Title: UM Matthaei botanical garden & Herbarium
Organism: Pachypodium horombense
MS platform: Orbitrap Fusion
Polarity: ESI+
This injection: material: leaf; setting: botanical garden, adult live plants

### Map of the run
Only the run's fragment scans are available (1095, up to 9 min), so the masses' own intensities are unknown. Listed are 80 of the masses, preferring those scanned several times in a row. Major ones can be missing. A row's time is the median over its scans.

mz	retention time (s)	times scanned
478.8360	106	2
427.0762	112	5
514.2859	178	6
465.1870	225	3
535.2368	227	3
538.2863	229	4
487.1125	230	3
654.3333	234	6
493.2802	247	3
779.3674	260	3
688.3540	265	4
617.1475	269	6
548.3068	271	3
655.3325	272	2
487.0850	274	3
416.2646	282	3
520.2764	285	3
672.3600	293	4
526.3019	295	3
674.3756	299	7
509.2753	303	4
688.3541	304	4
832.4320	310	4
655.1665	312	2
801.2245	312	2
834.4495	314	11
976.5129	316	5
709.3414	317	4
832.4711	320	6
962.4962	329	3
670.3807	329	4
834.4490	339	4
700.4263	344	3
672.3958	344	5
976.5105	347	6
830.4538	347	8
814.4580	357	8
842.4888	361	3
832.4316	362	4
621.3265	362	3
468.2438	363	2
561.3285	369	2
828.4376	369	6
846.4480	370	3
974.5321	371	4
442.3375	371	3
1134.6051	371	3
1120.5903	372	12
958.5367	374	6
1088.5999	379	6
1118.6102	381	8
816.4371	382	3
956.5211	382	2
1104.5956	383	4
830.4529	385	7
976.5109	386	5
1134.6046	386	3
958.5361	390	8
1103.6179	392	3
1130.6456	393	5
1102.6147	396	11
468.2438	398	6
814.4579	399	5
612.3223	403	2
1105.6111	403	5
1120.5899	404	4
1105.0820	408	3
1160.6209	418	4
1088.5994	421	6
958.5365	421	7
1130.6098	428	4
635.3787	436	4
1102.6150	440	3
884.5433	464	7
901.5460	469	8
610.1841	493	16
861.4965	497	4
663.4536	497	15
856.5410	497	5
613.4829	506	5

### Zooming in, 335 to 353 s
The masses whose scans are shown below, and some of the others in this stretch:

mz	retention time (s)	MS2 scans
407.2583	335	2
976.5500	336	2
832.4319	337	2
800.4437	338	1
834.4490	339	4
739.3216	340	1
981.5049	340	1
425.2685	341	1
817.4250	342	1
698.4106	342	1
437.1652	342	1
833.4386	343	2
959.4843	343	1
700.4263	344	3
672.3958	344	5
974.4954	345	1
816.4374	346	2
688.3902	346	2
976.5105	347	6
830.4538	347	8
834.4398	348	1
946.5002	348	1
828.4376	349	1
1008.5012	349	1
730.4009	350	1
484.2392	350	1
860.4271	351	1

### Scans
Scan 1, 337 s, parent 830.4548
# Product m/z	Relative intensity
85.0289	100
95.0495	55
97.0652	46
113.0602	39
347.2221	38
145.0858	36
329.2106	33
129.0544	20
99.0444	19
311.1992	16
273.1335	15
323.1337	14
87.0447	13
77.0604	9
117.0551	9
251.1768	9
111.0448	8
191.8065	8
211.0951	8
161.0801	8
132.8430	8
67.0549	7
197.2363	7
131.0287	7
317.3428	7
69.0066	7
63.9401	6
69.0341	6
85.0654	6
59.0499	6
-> C41H68NO16+; most likely C41H64O16 as [M+NH4]+. No structure assigned.
Peaks:
347.2221: C21H31O4+
329.2106: C21H29O3+
323.1337: C13H23O9+
273.1335: C13H21O6+
161.0801: C7H13O4+
145.0858: C7H13O3+
129.0544: C6H9O3+
117.0551: C5H9O3+
113.0602: C6H9O2+
111.0448: C6H7O2+
99.0444: C5H7O2+
97.0652: C6H9O+
95.0495: C6H7O+
87.0447: C4H7O2+
85.0654: C5H9O+
85.0289: C4H5O2+
77.0604: C3H9O2+
69.0341: C4H5O+
67.0549: C5H7+
59.0499: C3H7O+

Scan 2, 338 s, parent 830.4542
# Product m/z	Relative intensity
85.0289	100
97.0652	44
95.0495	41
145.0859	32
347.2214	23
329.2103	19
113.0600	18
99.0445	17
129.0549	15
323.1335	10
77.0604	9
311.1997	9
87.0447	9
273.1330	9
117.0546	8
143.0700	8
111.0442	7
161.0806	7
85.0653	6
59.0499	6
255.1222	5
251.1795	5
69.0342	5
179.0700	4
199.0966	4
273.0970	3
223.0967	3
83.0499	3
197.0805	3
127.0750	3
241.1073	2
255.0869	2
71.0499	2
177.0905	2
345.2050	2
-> C41H68NO16+; most likely C41H64O16 as [M+NH4]+. No structure assigned.
Peaks:
347.2214: C21H31O4+
329.2103: C21H29O3+
323.1335: C13H23O9+
311.1997: C21H27O2+
273.1330: C13H21O6+
255.1222: C13H19O5+
251.1795: C19H23+
161.0806: C7H13O4+
145.0859: C7H13O3+
143.0700: C7H11O3+
129.0549: C6H9O3+
117.0546: C5H9O3+
113.0600: C6H9O2+
111.0442: C6H7O2+
99.0445: C5H7O2+
97.0652: C6H9O+
95.0495: C6H7O+
87.0447: C4H7O2+
85.0653: C5H9O+
85.0289: C4H5O2+
77.0604: C3H9O2+
69.0342: C4H5O+
59.0499: C3H7O+

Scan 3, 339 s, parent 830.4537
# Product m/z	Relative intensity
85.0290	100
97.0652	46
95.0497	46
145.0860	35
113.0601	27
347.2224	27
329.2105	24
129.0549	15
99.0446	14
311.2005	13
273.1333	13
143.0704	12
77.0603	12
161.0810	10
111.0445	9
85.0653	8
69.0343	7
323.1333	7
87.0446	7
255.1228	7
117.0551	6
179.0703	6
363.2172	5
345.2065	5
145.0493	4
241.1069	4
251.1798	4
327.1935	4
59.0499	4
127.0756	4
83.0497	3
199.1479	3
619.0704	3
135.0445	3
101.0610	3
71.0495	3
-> C41H68NO16+; most likely C41H64O16 as [M+NH4]+. No structure assigned.
Peaks:
363.2172: C21H31O5+
347.2224: C21H31O4+
345.2065: C21H29O4+
329.2105: C21H29O3+
323.1333: C13H23O9+
311.2005: C21H27O2+
273.1333: C13H21O6+
255.1228: C13H19O5+
251.1798: C19H23+
241.1069: C12H17O5+
179.0703: C10H11O3+
161.0810: C7H13O4+
145.0860: C7H13O3+
145.0493: C6H9O4+
143.0704: C7H11O3+
129.0549: C6H9O3+
117.0551: C5H9O3+
113.0601: C6H9O2+
111.0445: C6H7O2+
99.0446: C5H7O2+
97.0652: C6H9O+
95.0497: C6H7O+
87.0446: C4H7O2+
85.0653: C5H9O+
85.0290: C4H5O2+
77.0603: C3H9O2+
69.0343: C4H5O+
59.0499: C3H7O+

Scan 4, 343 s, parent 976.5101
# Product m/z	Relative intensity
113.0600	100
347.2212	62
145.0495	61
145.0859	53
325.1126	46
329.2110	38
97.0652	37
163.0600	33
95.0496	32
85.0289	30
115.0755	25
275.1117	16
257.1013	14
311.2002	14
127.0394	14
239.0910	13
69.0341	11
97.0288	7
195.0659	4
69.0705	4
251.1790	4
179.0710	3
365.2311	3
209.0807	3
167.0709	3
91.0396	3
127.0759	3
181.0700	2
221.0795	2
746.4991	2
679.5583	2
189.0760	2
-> C47H78NO20+; most likely C47H74O20 as [M+NH4]+. No structure assigned.
Peaks:
347.2212: C21H31O4+
329.2110: C21H29O3+
325.1126: C12H21O10+
311.2002: C21H27O2+
275.1117: C12H19O7+
257.1013: C12H17O6+
239.0910: C12H15O5+
195.0659: C10H11O4+
163.0600: C6H11O5+
145.0859: C7H13O3+
145.0495: C6H9O4+
127.0394: C6H7O3+
115.0755: C6H11O2+
113.0600: C6H9O2+
97.0652: C6H9O+
97.0288: C5H5O2+
95.0496: C6H7O+
85.0289: C4H5O2+
69.0705: C5H9+
69.0341: C4H5O+

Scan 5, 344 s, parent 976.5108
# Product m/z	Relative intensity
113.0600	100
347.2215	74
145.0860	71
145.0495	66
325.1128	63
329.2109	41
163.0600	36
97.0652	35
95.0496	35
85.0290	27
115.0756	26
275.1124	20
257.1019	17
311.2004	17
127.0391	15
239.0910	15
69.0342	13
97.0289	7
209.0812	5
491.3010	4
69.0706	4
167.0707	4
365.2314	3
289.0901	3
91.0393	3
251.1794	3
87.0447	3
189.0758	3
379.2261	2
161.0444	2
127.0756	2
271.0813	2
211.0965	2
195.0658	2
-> C47H78NO20+; most likely C47H74O20 as [M+NH4]+. No structure assigned.
Peaks:
491.3010: C28H43O7+
347.2215: C21H31O4+
329.2109: C21H29O3+
325.1128: C12H21O10+
311.2004: C21H27O2+
275.1124: C12H19O7+
257.1019: C12H17O6+
239.0910: C12H15O5+
209.0812: C11H13O4+
163.0600: C6H11O5+
145.0860: C7H13O3+
145.0495: C6H9O4+
127.0391: C6H7O3+
115.0756: C6H11O2+
113.0600: C6H9O2+
97.0652: C6H9O+
97.0289: C5H5O2+
95.0496: C6H7O+
85.0290: C4H5O2+
69.0342: C4H5O+

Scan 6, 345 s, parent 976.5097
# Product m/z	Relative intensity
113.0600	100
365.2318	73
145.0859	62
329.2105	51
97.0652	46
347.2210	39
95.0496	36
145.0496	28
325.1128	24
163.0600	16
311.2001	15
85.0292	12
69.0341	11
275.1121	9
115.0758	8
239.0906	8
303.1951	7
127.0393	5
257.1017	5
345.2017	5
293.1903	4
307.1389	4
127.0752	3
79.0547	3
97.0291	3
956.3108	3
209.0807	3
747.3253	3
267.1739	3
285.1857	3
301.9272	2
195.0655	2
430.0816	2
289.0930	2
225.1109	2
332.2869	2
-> C47H78NO20+; most likely C47H74O20 as [M+NH4]+. No structure assigned.
Peaks:
365.2318: C21H33O5+
347.2210: C21H31O4+
329.2105: C21H29O3+
325.1128: C12H21O10+
311.2001: C21H27O2+
303.1951: C19H27O3+
293.1903: C21H25O+
275.1121: C12H19O7+
257.1017: C12H17O6+
239.0906: C12H15O5+
163.0600: C6H11O5+
145.0859: C7H13O3+
145.0496: C6H9O4+
127.0393: C6H7O3+
115.0758: C6H11O2+
113.0600: C6H9O2+
97.0652: C6H9O+
95.0496: C6H7O+
85.0292: C4H5O2+
69.0341: C4H5O+

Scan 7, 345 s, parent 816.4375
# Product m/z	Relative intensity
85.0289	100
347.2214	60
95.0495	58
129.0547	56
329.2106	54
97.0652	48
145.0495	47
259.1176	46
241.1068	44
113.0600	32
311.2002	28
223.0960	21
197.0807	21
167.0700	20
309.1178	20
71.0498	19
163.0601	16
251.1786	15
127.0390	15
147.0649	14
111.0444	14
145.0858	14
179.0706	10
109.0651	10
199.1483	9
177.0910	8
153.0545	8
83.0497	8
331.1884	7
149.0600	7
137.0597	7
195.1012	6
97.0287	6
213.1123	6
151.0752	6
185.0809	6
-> C40H66NO16+; most likely C40H62O16 as [M+NH4]+. No structure assigned.
Peaks:
347.2214: C21H31O4+
329.2106: C21H29O3+
311.2002: C21H27O2+
309.1178: C12H21O9+
259.1176: C12H19O6+
251.1786: C19H23+
241.1068: C12H17O5+
223.0960: C12H15O4+
213.1123: C11H17O4+
199.1483: C15H19+
197.0807: C10H13O4+
195.1012: C11H15O3+
185.0809: C9H13O4+
179.0706: C10H11O3+
177.0910: C11H13O2+
167.0700: C9H11O3+
163.0601: C6H11O5+
153.0545: C8H9O3+
151.0752: C9H11O2+
149.0600: C9H9O2+
147.0649: C6H11O4+
145.0858: C7H13O3+
145.0495: C6H9O4+
137.0597: C8H9O2+
129.0547: C6H9O3+
127.0390: C6H7O3+
113.0600: C6H9O2+
111.0444: C6H7O2+
109.0651: C7H9O+
97.0652: C6H9O+
97.0287: C5H5O2+
95.0495: C6H7O+
85.0289: C4H5O2+
83.0497: C5H7O+
71.0498: C4H7O+

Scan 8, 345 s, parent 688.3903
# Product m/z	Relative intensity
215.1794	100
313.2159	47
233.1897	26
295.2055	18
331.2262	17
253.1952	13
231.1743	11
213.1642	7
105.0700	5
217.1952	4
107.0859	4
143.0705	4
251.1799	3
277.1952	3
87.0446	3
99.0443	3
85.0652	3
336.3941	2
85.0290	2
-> C34H58NO13+; most likely C34H54O13 as [M+NH4]+. No structure assigned.
Peaks:
331.2262: C21H31O3+
313.2159: C21H29O2+
295.2055: C21H27O+
253.1952: C19H25+
233.1897: C16H25O+
231.1743: C16H23O+
217.1952: C16H25+
215.1794: C16H23+
213.1642: C16H21+
143.0705: C7H11O3+
107.0859: C8H11+
105.0700: C8H9+

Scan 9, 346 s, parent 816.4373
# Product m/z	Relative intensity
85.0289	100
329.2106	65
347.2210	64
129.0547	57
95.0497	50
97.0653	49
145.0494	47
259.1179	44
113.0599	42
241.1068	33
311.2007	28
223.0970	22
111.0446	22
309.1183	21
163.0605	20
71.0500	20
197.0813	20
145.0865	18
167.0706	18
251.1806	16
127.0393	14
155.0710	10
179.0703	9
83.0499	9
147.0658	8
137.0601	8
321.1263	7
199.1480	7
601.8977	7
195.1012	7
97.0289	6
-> C40H66NO16+; most likely C40H62O16 as [M+NH4]+. No structure assigned.
Peaks:
347.2210: C21H31O4+
329.2106: C21H29O3+
321.1263: C24H17O+
311.2007: C21H27O2+
309.1183: C12H21O9+
259.1179: C12H19O6+
251.1806: C19H23+
241.1068: C12H17O5+
223.0970: C12H15O4+
199.1480: C15H19+
197.0813: C10H13O4+
195.1012: C11H15O3+
179.0703: C10H11O3+
167.0706: C9H11O3+
163.0605: C6H11O5+
155.0710: C8H11O3+
147.0658: C6H11O4+
145.0865: C7H13O3+
145.0494: C6H9O4+
137.0601: C8H9O2+
129.0547: C6H9O3+
127.0393: C6H7O3+
113.0599: C6H9O2+
111.0446: C6H7O2+
97.0653: C6H9O+
97.0289: C5H5O2+
95.0497: C6H7O+
85.0289: C4H5O2+
83.0499: C5H7O+
71.0500: C4H7O+

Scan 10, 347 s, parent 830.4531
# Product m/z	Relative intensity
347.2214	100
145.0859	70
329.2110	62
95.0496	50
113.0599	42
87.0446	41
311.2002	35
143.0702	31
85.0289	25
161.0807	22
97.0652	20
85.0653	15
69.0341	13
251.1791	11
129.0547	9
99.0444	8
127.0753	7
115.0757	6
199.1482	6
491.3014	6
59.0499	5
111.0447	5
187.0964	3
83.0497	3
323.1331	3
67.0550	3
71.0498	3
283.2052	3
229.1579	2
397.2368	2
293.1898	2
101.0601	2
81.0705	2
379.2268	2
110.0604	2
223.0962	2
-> C41H68NO16+; most likely C41H64O16 as [M+NH4]+. No structure assigned.
Peaks:
491.3014: C28H43O7+
347.2214: C21H31O4+
329.2110: C21H29O3+
311.2002: C21H27O2+
251.1791: C19H23+
199.1482: C15H19+
161.0807: C7H13O4+
145.0859: C7H13O3+
143.0702: C7H11O3+
129.0547: C6H9O3+
127.0753: C7H11O2+
115.0757: C6H11O2+
113.0599: C6H9O2+
111.0447: C6H7O2+
99.0444: C5H7O2+
97.0652: C6H9O+
95.0496: C6H7O+
87.0446: C4H7O2+
85.0653: C5H9O+
85.0289: C4H5O2+
69.0341: C4H5O+
59.0499: C3H7O+

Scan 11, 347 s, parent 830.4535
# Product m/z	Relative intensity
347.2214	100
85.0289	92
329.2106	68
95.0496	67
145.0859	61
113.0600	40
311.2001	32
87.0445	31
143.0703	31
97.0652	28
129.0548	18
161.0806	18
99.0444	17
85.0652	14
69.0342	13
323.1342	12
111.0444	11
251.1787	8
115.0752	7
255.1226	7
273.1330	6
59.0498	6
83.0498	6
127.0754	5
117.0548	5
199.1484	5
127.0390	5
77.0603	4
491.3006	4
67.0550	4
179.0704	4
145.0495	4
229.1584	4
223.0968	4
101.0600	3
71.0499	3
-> C41H68NO16+; most likely C41H64O16 as [M+NH4]+. No structure assigned.
Peaks:
491.3006: C28H43O7+
347.2214: C21H31O4+
329.2106: C21H29O3+
323.1342: C13H23O9+
311.2001: C21H27O2+
273.1330: C13H21O6+
255.1226: C13H19O5+
251.1787: C19H23+
199.1484: C15H19+
179.0704: C10H11O3+
161.0806: C7H13O4+
145.0859: C7H13O3+
145.0495: C6H9O4+
143.0703: C7H11O3+
129.0548: C6H9O3+
127.0754: C7H11O2+
127.0390: C6H7O3+
117.0548: C5H9O3+
115.0752: C6H11O2+
113.0600: C6H9O2+
111.0444: C6H7O2+
99.0444: C5H7O2+
97.0652: C6H9O+
95.0496: C6H7O+
87.0445: C4H7O2+
85.0652: C5H9O+
85.0289: C4H5O2+
83.0498: C5H7O+
77.0603: C3H9O2+
69.0342: C4H5O+
67.0550: C5H7+
59.0498: C3H7O+

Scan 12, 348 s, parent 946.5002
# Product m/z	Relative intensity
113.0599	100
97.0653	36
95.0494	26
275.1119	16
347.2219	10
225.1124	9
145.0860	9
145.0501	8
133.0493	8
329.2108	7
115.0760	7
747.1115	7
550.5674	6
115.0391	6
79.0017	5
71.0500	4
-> C46H76NO19+; most likely C46H72O19 as [M+NH4]+. No structure assigned.
Peaks:
347.2219: C21H31O4+
329.2108: C21H29O3+
275.1119: C12H19O7+
225.1124: C12H17O4+
145.0860: C7H13O3+
145.0501: C6H9O4+
133.0493: C5H9O4+
115.0760: C6H11O2+
115.0391: C5H7O3+
113.0599: C6H9O2+
97.0653: C6H9O+
95.0494: C6H7O+
71.0500: C4H7O+

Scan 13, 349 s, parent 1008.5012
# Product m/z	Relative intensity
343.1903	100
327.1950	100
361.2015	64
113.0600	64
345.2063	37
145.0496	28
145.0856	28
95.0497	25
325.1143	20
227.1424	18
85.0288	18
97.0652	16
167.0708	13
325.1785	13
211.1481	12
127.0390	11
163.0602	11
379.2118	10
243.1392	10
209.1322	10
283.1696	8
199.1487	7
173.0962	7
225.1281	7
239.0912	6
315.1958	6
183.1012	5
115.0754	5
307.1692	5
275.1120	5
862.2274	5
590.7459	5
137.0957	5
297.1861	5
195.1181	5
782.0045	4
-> C47H78NO22+; most likely C47H74O22 as [M+NH4]+. No structure assigned. Likely class: Steroids and steroid derivatives.
Peaks:
379.2118: C21H31O6+
361.2015: C21H29O5+
345.2063: C21H29O4+
343.1903: C21H27O4+
327.1950: C21H27O3+
325.1785: C21H25O3+
325.1143: C12H21O10+
315.1958: C20H27O3+
307.1692: C21H23O2+
297.1861: C20H25O2+
283.1696: C19H23O2+
275.1120: C12H19O7+
243.1392: C16H19O2+
239.0912: C12H15O5+
227.1424: C16H19O+
225.1281: C16H17O+
211.1481: C16H19+
209.1322: C16H17+
199.1487: C15H19+
195.1181: C15H15+
183.1012: C10H15O3+
173.0962: C12H13O+
167.0708: C9H11O3+
163.0602: C6H11O5+
145.0856: C7H13O3+
145.0496: C6H9O4+
137.0957: C9H13O+
127.0390: C6H7O3+
115.0754: C6H11O2+
113.0600: C6H9O2+
97.0652: C6H9O+
95.0497: C6H7O+
85.0288: C4H5O2+

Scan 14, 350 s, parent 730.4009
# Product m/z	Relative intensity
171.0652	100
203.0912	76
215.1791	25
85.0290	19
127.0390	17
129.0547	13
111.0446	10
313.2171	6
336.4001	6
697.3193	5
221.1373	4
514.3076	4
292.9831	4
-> C36H60NO14+; most likely C36H56O14 as [M+NH4]+. No structure assigned.
Peaks:
313.2171: C21H29O2+
215.1791: C16H23+
203.0912: C9H15O5+
171.0652: C8H11O4+
129.0547: C6H9O3+
127.0390: C6H7O3+
111.0446: C6H7O2+
85.0290: C4H5O2+

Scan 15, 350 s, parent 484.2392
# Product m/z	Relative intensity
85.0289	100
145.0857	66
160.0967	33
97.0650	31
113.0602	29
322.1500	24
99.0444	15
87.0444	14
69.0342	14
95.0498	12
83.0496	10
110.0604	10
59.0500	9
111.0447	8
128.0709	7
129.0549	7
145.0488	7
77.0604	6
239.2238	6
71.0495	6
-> Ion formula probably C20H38NO12+.
Peaks:
322.1500: C13H24NO8+
160.0967: C7H14NO3+
145.0857: C7H13O3+
145.0488: C6H9O4+
129.0549: C6H9O3+
113.0602: C6H9O2+
111.0447: C6H7O2+
99.0444: C5H7O2+
97.0650: C6H9O+
95.0498: C6H7O+
87.0444: C4H7O2+
85.0289: C4H5O2+
83.0496: C5H7O+
77.0604: C3H9O2+
71.0495: C4H7O+
69.0342: C4H5O+
59.0500: C3H7O+

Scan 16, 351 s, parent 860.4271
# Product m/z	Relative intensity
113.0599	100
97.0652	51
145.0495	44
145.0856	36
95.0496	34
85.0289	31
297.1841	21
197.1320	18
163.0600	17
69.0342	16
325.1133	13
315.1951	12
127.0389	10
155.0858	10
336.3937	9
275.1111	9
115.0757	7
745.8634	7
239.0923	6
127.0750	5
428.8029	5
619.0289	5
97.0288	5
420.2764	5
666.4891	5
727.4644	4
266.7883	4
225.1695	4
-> C41H66NO18+; most likely C41H62O18 as [M+NH4]+. No structure assigned.
Peaks:
420.2764: C24H38NO5+
325.1133: C12H21O10+
315.1951: C20H27O3+
297.1841: C20H25O2+
239.0923: C12H15O5+
197.1320: C15H17+
163.0600: C6H11O5+
155.0858: C12H11+
145.0856: C7H13O3+
145.0495: C6H9O4+
127.0750: C7H11O2+
127.0389: C6H7O3+
115.0757: C6H11O2+
113.0599: C6H9O2+
97.0652: C6H9O+
97.0288: C5H5O2+
95.0496: C6H7O+
85.0289: C4H5O2+
69.0342: C4H5O+

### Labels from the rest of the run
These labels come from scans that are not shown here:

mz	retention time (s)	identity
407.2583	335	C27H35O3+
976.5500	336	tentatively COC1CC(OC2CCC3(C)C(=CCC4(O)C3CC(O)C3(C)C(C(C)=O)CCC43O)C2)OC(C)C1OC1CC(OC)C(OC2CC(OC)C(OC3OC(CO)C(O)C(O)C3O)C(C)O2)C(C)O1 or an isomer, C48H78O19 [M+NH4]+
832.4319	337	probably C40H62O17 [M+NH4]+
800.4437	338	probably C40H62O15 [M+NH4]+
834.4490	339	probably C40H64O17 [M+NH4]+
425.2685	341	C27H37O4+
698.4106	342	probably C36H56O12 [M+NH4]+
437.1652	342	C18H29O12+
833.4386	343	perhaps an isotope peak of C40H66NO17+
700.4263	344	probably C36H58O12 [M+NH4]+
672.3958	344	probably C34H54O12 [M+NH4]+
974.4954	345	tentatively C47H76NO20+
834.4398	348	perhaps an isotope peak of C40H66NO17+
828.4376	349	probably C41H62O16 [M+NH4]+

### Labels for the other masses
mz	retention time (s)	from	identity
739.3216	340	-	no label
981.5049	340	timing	probably [M+Na]+ of the molecule that gives 976.5500 (C48H78O19)
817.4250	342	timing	probably [M+H]+ of the molecule that gives 834.4490 (C40H64O17)
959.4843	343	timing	probably [M+H]+ of the molecule that gives 976.5105 (C47H74O20)
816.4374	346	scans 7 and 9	probably C40H62O16 [M+NH4]+
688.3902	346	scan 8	probably C34H54O13 [M+NH4]+
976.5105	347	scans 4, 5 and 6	probably C47H74O20 [M+NH4]+
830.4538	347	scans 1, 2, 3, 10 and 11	probably C41H64O16 [M+NH4]+
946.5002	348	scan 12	probably C46H72O19 [M+NH4]+
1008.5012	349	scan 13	probably C47H74O22 [M+NH4]+
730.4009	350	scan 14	probably C36H56O14 [M+NH4]+
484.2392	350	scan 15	tentatively C20H38NO12+
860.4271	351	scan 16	probably C41H62O18 [M+NH4]+

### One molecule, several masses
- At 336 s, 2 masses probably come from one molecule, tentatively COC1CC(OC2CCC3(C)C(=CCC4(O)C3CC(O)C3(C)C(C(C)=O)CCC43O)C2)OC(C)C1OC1CC(OC)C(OC2CC(OC)C(OC3OC(CO)C(O)C(O)C3O)C(C)O2)C(C)O1 or an isomer (C48H78O19): 976.5500 [M+NH4]+ and 981.5049 [M+Na]+.
- At 339 s, 2 masses probably come from one molecule, C40H64O17: 834.4490 [M+NH4]+ and 817.4250 [M+H]+.
- At 347 s, 2 masses probably come from one molecule, C47H74O20: 976.5105 [M+NH4]+ and 959.4843 [M+H]+.